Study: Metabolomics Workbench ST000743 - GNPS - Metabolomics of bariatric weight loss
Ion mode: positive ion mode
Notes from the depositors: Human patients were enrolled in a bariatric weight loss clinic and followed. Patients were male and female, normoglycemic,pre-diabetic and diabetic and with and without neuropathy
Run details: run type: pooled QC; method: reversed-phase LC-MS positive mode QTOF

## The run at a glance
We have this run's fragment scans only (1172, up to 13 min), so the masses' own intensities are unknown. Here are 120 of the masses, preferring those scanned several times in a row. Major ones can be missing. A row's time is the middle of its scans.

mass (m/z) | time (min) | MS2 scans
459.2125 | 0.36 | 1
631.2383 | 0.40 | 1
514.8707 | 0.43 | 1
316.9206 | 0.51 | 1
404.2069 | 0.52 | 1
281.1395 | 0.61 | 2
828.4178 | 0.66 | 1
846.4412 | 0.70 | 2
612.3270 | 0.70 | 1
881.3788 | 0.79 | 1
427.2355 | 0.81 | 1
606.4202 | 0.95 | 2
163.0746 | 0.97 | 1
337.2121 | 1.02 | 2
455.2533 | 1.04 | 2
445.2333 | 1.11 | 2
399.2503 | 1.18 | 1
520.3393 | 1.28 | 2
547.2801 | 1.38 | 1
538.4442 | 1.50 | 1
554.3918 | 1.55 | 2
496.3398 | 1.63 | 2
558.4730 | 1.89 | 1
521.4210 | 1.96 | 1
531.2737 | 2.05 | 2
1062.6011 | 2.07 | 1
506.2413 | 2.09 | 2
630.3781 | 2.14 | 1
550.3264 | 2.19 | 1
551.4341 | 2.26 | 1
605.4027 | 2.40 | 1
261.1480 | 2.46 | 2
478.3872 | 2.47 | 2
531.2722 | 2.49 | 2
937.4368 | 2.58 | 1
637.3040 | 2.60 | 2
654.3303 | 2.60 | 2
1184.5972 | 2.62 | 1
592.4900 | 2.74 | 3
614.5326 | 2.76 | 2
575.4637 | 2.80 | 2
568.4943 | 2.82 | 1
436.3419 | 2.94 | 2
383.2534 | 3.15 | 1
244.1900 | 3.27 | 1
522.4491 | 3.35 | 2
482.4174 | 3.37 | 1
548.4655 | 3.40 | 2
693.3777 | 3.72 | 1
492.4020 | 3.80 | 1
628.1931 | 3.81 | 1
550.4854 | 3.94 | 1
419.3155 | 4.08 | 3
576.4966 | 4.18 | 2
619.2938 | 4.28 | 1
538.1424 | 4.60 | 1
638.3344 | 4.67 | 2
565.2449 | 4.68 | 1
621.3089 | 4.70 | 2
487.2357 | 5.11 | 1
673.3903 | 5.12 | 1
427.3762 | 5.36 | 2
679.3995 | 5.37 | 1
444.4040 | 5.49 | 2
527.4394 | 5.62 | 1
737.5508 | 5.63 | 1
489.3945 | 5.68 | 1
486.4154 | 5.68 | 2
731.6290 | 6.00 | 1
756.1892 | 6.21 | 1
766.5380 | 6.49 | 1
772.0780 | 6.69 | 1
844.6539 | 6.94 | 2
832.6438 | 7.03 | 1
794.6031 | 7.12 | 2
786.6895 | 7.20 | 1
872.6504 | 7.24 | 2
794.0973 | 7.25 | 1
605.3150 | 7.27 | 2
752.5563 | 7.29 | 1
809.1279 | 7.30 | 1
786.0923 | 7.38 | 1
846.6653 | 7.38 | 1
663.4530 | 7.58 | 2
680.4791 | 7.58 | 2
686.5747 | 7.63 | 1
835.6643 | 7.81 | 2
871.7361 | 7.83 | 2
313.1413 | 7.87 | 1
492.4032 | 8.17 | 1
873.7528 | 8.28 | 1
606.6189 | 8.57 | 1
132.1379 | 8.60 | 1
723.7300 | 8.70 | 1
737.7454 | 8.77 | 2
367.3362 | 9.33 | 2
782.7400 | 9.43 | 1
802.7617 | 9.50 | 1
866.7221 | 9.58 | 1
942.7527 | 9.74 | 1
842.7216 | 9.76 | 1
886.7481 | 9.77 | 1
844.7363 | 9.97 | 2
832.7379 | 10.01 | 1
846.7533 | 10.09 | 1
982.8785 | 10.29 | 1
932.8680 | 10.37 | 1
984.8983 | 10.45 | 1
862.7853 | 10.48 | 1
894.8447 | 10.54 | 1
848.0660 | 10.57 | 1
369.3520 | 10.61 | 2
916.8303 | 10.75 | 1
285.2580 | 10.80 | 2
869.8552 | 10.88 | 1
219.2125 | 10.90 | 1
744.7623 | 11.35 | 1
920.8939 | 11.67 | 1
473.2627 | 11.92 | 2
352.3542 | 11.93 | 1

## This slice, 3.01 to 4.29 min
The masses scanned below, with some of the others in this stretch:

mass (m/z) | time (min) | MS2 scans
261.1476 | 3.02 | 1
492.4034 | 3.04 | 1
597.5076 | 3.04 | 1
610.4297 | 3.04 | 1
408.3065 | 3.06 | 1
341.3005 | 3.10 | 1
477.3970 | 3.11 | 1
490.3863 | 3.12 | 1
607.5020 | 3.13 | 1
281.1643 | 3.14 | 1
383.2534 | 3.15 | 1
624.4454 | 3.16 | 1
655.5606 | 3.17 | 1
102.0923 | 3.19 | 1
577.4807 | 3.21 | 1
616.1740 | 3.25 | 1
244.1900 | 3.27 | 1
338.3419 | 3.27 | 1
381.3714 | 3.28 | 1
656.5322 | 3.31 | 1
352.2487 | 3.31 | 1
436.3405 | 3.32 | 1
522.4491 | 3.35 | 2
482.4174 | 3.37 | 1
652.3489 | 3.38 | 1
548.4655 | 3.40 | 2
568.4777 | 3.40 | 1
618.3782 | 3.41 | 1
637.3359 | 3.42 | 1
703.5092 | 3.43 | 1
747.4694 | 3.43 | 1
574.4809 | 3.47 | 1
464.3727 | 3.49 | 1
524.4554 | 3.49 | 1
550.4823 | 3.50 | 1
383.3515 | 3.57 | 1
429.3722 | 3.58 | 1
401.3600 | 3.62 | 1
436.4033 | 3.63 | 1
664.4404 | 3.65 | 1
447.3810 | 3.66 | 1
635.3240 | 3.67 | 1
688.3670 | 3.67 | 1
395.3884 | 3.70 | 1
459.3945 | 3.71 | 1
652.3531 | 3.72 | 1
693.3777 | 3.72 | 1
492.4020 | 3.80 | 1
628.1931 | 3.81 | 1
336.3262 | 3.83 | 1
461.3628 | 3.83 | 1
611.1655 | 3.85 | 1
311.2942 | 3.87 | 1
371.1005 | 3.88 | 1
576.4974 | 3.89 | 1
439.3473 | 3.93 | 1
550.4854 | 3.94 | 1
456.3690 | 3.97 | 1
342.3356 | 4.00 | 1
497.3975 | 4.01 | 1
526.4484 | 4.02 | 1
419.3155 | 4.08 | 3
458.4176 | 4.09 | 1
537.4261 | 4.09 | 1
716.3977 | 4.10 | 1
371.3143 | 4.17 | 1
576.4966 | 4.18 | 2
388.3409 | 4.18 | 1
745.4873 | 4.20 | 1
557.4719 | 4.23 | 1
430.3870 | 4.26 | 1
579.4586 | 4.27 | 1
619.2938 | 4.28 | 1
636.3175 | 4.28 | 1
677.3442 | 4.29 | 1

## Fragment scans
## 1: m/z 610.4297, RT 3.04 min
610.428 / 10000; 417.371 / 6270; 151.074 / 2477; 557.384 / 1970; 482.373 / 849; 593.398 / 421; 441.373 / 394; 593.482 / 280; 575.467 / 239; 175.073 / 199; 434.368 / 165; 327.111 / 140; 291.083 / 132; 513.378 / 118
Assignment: C34H60NO8+; most likely C34H56O8 as [M+NH4]+. No structure assigned. Class: Prenol lipids.
Peak assignments: 151.074 C9H11O2+; 417.371 C28H49O2+ loss of C6H11NO6; 441.373 C30H49O2+ loss of C4H11NO6; 482.373 C32H50O3+•; 557.384 C34H53O6+ loss of 2 H2O + NH3; 610.428 C34H60NO8+ precursor
Ranked candidates for C34H56O8 [M+NH4]+: 0.19 Cc1c(OC2OC(C(=O)O)C(O)C(O)C2O)cc2c(c1C)OC(C)(CCCC(C)CCCC(C)CCCC(C)C)CC2 (in silico); 0.81 other

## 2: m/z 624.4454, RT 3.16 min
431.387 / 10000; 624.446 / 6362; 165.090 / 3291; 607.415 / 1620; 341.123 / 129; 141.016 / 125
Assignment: C35H62NO8+; most likely C35H58O8 as [M+NH4]+. No structure assigned. Class: Prenol lipids.
Peak assignments: 165.090 C10H13O2+; 431.387 C29H51O2+ loss of C6H11NO6; 624.446 C35H62NO8+ precursor
Ranked candidates for C35H58O8 [M+NH4]+: 0.23 Cc1c(C)c2c(c(C)c1OC1OC(C(=O)O)C(O)C(O)C1O)CCC(C)(CCCC(C)CCCC(C)CCCC(C)C)O2 (in silico); 0.77 other

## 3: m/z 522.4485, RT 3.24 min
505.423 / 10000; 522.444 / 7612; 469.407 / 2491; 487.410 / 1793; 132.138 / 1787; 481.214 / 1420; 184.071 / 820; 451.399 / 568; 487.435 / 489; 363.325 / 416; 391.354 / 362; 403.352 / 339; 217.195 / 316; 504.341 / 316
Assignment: Precursor loses NH3 to 505.423, H2O + NH3 to 487.410. Low-mass fragments fit 132.138 C7H18NO+. No formula scored well. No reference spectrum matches.

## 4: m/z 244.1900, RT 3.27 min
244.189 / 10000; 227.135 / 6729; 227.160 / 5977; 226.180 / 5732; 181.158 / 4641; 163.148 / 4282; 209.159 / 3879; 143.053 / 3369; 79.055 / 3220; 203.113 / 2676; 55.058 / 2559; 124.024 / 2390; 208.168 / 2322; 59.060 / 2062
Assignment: Ion formula C13H26NO3+; adduct and structure open.

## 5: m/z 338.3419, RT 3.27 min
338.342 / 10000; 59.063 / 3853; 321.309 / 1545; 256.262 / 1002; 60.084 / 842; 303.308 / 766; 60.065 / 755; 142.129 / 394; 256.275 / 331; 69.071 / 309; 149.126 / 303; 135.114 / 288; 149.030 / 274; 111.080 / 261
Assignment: Ion formula C22H44NO+; adduct and structure open. A better scan would help confirm this.

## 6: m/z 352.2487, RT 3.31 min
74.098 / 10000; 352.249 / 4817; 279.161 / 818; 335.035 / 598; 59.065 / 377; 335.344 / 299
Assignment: Best ion formula, uncertain: C20H34NO4+. A better scan would help confirm this.

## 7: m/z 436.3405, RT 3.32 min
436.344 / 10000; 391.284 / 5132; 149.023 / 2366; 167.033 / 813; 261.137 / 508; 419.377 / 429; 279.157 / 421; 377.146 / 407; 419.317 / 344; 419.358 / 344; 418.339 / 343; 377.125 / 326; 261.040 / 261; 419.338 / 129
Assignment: Tentatively Diisononyl phthalate, CC(C)CCCCCCOC(=O)c1ccccc1C(=O)OCCCCCCC(C)C or a related isomer (C26H42O4, [M+NH4]+). Class: Benzene and substituted derivatives. A better scan would help confirm this.
Peak assignments: 149.023 C8H5O3+; 167.033 C8H7O4+; 391.284 C24H39O4+ loss of C2H7N; 436.344 C26H46NO4+ precursor

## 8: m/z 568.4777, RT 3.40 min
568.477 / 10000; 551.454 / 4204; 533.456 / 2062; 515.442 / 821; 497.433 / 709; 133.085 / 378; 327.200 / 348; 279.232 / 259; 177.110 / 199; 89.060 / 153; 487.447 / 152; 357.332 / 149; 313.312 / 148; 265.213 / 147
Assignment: Best ion formula, uncertain: C30H66NO8+. This spectrum alone may not be enough to confirm it.

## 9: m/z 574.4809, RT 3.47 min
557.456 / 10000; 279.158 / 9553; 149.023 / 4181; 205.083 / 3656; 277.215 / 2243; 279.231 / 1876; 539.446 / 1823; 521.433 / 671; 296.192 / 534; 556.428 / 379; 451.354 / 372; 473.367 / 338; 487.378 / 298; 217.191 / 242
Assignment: Best ion formula, uncertain: C36H64NO4+.
Peak assignments: 149.023 C8H5O3+; 277.215 C18H29O2+; 279.158 C16H23O4+; 279.231 C18H31O2+; 521.433 C36H57O2+ loss of 2 H2O + NH3; 539.446 C36H59O3+ loss of H2O + NH3; 557.456 C36H61O4+ loss of NH3

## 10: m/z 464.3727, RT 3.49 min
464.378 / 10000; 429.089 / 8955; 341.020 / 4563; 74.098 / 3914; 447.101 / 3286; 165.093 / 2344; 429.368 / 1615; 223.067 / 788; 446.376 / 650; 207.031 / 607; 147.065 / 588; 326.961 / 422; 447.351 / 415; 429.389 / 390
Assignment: Likely siloxane background ion.

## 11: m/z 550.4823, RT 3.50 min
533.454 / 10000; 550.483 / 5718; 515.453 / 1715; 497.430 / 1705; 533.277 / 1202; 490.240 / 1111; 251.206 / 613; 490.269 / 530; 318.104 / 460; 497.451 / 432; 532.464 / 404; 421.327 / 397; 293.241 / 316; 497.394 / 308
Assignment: C34H64NO4+; most likely C34H60O4 as [M+NH4]+. No structure assigned. Class: Fatty Acyls. A better scan would help confirm this.
Peak assignments: 533.454 C34H61O4+ loss of NH3; 550.483 C34H64NO4+ precursor

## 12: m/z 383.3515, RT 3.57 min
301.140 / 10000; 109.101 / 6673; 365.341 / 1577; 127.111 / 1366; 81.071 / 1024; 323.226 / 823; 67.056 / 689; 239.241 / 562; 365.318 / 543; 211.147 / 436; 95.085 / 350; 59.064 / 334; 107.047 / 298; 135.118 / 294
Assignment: Best ion formula, uncertain: C24H47O3+. This ion alone may not settle the call.

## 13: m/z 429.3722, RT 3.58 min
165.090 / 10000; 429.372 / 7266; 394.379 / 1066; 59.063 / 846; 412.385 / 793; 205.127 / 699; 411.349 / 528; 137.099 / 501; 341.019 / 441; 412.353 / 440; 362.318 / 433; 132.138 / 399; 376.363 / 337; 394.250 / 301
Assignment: Candidate ion formulas, none certain: C29H49O2+, score 0.32. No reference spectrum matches.

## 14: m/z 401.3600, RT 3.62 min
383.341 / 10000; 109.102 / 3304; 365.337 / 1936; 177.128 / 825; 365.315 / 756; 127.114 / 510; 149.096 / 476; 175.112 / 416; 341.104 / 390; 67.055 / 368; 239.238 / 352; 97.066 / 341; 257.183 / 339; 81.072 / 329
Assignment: Best ion formula, uncertain: C24H49O4+. A better scan would help confirm this.

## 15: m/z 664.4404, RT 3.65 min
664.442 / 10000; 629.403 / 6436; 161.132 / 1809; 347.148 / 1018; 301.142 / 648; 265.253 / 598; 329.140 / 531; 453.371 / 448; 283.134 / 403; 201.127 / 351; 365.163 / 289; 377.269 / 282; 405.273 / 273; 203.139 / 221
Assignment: Best ion formula, uncertain: C37H62NO9+.
Peak assignments: 161.132 C12H17+; 201.127 C14H17O+; 265.253 C18H33O+; 283.134 C18H19O3+; 301.142 C18H21O4+; 347.148 C19H23O6+; 377.269 C23H37O4+; 453.371 C31H49O2+; 629.403 C37H57O8+ loss of H2O + NH3; 664.442 C37H62NO9+ precursor

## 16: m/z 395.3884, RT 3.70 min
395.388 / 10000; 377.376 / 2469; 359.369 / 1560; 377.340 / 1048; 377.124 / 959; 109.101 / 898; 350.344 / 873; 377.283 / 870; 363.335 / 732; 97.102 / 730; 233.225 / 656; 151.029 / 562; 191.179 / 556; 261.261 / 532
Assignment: Best ion formula, uncertain: C26H51O2+.

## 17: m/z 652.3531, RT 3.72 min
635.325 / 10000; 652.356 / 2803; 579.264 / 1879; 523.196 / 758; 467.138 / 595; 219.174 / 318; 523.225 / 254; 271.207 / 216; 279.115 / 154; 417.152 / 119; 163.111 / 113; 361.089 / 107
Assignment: Best ion formula, uncertain: C34H56NO7P2+.
Peak assignments: 467.138 C22H29O7P2+ loss of C12H27N; 579.264 C30H45O7P2+ loss of C4H11N; 635.325 C34H53O7P2+ loss of NH3; 652.356 C34H56NO7P2+ precursor

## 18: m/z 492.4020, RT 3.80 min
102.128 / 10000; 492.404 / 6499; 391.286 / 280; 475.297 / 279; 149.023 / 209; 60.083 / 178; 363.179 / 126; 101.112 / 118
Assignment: Best ion formula, uncertain: C30H54NO4+.

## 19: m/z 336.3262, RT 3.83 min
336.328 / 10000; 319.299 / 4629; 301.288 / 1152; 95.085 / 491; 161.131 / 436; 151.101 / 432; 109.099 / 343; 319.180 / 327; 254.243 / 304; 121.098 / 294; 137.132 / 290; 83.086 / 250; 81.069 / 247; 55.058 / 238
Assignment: Precursor loses NH3 to 319.299, H2O + NH3 to 301.288. Candidate ion formulas, none certain: C22H42NO+, score 0.89. Top candidate: [M+H]+ of C22H41NO. Under C22H42NO+: fragments: 319.299 C22H39O+, 301.288 C22H37+, 137.132 C10H17+, 95.085 C7H11+, 83.086 C6H11+, 81.069 C6H9+. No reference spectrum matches.

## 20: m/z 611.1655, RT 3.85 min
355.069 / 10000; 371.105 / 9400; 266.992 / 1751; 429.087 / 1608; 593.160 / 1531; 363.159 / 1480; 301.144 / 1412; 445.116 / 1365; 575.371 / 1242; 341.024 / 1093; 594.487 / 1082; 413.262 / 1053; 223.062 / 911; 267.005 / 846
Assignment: Likely siloxane background ion. A better scan would help confirm this.

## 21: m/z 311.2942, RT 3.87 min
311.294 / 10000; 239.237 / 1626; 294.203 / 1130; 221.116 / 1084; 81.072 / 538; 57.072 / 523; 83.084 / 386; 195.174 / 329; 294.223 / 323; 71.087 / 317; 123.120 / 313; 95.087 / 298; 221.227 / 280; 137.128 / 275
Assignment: Ion formula C20H39O2+; adduct and structure open. A better scan would help confirm this.

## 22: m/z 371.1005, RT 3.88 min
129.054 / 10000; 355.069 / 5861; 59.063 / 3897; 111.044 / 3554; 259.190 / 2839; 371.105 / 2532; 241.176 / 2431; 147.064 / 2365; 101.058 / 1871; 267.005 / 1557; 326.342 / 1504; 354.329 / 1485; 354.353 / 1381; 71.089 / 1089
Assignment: Likely siloxane background ion.

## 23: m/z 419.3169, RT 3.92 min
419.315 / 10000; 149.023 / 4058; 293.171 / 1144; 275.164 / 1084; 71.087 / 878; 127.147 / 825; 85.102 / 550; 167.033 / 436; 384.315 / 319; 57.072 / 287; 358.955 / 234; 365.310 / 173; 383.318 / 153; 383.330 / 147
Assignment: Low-mass fragments fit 127.147 C9H19+, 85.102 C6H13+. Candidate ion formulas, none certain: C26H43O4+, score 0.38. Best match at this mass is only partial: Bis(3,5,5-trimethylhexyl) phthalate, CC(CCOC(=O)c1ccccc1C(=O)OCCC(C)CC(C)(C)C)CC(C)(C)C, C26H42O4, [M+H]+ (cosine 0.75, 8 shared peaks).

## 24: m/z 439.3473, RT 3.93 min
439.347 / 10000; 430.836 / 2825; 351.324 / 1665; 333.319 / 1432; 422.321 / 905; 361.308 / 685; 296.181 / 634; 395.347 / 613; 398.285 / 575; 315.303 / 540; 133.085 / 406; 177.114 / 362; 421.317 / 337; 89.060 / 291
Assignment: Precursor loses NH3 to 422.321. Low-mass fragments fit 89.060 C4H9O2+. No formula scored well. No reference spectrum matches.

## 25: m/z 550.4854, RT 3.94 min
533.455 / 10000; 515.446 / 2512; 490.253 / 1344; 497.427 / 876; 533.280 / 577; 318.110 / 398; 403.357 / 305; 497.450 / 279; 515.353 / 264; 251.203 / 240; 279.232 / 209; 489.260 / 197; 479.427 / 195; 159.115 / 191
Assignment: Candidate ion formulas, none certain: C34H64NO4+, score 0.35. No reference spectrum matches.

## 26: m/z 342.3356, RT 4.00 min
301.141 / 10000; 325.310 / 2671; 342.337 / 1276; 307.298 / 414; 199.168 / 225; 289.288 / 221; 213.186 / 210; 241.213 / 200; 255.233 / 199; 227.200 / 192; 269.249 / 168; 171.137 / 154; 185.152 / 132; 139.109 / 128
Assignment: Best ion formula, uncertain: C21H44NO2+. This spectrum alone may not be enough to confirm it. Much of the strong signal is not assigned to this ion.

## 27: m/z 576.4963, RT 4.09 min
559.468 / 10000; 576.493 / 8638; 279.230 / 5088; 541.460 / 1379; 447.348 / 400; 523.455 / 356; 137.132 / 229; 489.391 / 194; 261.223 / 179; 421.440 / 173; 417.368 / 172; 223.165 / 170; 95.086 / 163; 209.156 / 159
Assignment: Precursor loses NH3 to 559.468, H2O + NH3 to 541.460. No formula scored well. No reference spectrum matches.

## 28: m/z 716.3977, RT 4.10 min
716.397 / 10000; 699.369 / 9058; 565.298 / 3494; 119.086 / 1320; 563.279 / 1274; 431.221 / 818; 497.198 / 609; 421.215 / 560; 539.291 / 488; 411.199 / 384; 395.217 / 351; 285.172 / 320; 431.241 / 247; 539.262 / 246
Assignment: Precursor loses NH3 to 699.369. Low-mass fragments fit 119.086 C9H11+. No formula scored well. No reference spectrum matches.

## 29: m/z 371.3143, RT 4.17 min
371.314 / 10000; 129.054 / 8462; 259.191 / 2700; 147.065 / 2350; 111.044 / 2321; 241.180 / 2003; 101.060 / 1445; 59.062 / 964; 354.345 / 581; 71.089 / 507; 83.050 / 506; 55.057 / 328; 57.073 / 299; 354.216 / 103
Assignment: C22H42O4, seen as [M+H]+. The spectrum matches Di(2-ethylhexyl) adipate, C(CCCC(=O)OCC(CC)CCCC)C(=O)OCC(CC)CCCC (MSI level 2).
Peak assignments: 83.050 C5H7O+; 101.060 C5H9O2+; 111.044 C6H7O2+; 129.054 C6H9O3+; 147.065 C6H11O4+; 241.180 C14H25O3+ (piece *C(=O)CCCCC(=O)OCC(CC)CCCC); 259.191 C14H27O4+ (piece *OC(=O)CCCCC(=O)OCC(CC)CCCC); 371.314 C22H43O4+ precursor

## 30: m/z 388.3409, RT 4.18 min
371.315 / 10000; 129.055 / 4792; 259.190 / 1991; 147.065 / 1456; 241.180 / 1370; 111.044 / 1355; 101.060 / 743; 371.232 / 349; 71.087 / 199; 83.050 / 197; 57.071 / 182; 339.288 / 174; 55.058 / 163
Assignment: Elutes with scan 29, and the two masses fit one molecule, C22H42O4, as [M+H]+ there and [M+NH4]+ here. The ion is then C22H46NO4+.
Peak assignments: 101.060 C5H9O2+; 111.044 C6H7O2+; 129.055 C6H9O3+; 147.065 C6H11O4+; 259.190 C14H27O4+ loss of C8H19N; 371.315 C22H43O4+ loss of NH3

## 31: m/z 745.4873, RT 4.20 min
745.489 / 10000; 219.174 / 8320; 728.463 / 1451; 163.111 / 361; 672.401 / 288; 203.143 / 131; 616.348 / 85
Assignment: [M+NH4]+ of C44H61N3O6; best candidate, uncertain: CC(C)(C)c1cc(Cn2c(=O)n(Cc3cc(C(C)(C)C)c(O)c(C(C)(C)C)c3)c(=O)n(Cc3cc(C(C)(C)C)c(O)c(C(C)(C)C)c3)c2=O)ccc1O. Class: Benzene and substituted derivatives.
Peak assignments: 163.111 C11H15O+; 219.174 C15H23O+; 728.463 C44H62N3O6+ loss of NH3; 745.489 C44H65N4O6+ precursor
Ranked candidates for C44H61N3O6 [M+NH4]+: 0.67 CC(C)(C)c1cc(Cn2c(=O)n(Cc3cc(C(C)(C)C)c(O)c(C(C)(C)C)c3)c(=O)n(Cc3cc(C(C)(C)C)c(O)c(C(C)(C)C)c3)c2=O)ccc1O; 0.33 other

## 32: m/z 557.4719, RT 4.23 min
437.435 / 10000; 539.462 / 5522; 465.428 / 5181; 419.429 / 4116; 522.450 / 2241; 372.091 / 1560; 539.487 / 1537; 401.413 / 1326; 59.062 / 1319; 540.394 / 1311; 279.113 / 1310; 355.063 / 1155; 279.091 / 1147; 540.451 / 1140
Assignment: Precursor loses H2O to 539.462. No formula scored well. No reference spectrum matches.

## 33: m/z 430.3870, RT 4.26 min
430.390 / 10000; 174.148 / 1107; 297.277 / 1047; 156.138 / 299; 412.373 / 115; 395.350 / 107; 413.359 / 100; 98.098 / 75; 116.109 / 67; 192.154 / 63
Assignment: C25H52NO4+; most likely C25H51NO4 as [M+H]+. No structure assigned. Class: Fatty Acyls.
Peak assignments: 156.138 C9H18NO+; 174.148 C9H20NO2+; 297.277 C19H37O2+ loss of C6H15NO2; 395.350 C25H47O3+ loss of H2O + NH3; 430.390 C25H52NO4+ precursor
Ranked candidates for C25H51NO4 [M+H]+: 0.17 CCCCCCCCCCCCCCCC(=O)OC(C)CN(CC(C)O)CC(C)O (in silico); 0.83 other

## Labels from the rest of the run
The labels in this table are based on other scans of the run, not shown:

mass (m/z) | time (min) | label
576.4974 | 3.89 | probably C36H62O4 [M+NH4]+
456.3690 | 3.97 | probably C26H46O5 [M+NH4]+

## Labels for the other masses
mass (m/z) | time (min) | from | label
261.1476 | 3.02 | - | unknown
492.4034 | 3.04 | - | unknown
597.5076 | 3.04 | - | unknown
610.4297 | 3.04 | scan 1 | probably C34H56O8 [M+NH4]+
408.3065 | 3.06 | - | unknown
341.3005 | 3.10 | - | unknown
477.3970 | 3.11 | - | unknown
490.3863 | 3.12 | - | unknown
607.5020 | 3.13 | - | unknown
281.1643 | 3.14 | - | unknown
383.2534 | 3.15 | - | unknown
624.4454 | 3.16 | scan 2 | probably C35H58O8 [M+NH4]+
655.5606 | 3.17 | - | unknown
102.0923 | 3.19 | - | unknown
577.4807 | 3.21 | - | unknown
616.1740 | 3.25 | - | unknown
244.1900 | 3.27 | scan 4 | probably C13H26NO3+
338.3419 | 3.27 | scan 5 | probably C22H44NO+
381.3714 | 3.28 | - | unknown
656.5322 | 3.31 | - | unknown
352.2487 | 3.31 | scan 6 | tentatively C20H34NO4+
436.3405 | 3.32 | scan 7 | tentatively Diisononyl phthalate or an isomer, C26H42O4 [M+NH4]+, usually a lab contaminant
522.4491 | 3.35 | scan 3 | unknown
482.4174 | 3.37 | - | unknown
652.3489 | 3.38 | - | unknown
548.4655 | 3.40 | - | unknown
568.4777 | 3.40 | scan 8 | tentatively C30H66NO8+
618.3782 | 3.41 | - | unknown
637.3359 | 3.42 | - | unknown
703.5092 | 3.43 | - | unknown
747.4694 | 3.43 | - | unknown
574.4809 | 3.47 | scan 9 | tentatively C36H64NO4+
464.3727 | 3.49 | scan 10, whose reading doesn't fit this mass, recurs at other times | unknown (perhaps background, or a peak's tail)
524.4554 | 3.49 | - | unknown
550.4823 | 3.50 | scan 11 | probably C34H60O4 [M+NH4]+
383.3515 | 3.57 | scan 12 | tentatively C24H47O3+
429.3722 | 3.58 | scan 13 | unknown
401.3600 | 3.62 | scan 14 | tentatively C24H49O4+
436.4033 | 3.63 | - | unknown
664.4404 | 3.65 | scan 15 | tentatively C37H62NO9+
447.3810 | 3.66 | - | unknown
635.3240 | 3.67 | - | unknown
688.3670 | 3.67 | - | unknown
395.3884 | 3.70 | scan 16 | tentatively C26H51O2+
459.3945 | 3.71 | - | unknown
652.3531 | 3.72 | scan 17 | tentatively C34H56NO7P2+
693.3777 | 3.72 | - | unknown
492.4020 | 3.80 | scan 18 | tentatively C30H54NO4+
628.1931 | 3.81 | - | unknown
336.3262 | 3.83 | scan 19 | unknown
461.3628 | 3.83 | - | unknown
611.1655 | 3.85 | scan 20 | probably a siloxane background ion
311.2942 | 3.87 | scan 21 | probably C20H39O2+
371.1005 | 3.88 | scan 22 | probably a siloxane background ion
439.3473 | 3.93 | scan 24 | unknown
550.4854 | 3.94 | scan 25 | unknown
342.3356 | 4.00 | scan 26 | tentatively C21H44NO2+ (the spectrum may be mixed)
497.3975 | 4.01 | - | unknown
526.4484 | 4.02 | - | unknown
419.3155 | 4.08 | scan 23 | unknown
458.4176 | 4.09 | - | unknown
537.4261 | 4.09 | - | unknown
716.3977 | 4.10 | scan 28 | unknown
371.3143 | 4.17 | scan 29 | putatively Di(2-ethylhexyl) adipate, C22H42O4 [M+H]+, usually a lab contaminant
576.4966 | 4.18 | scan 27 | unknown
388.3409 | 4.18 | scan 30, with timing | probably [M+NH4]+ of the molecule that gives 371.3143 (putatively Di(2-ethylhexyl) adipate), usually a lab contaminant
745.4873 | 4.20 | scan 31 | tentatively CC(C)(C)c1cc(Cn2c(=O)n(Cc3cc(C(C)(C)C)c(O)c(C(C)(C)C)c3)c(=O)n(Cc3cc(C(C)(C)C)c(O)c(C(C)(C)C)c3)c2=O)ccc1O, C44H61N3O6 [M+NH4]+, usually a lab contaminant
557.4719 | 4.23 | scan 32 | unknown
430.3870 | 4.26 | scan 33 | probably C25H51NO4 [M+H]+
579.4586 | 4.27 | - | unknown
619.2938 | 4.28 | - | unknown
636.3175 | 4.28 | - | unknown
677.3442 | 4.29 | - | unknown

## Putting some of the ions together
- At 4.17 min, 2 masses probably come from one molecule, putatively Di(2-ethylhexyl) adipate (C22H42O4), usually a lab contaminant: 371.3143 [M+H]+ and 388.3409 [M+NH4]+.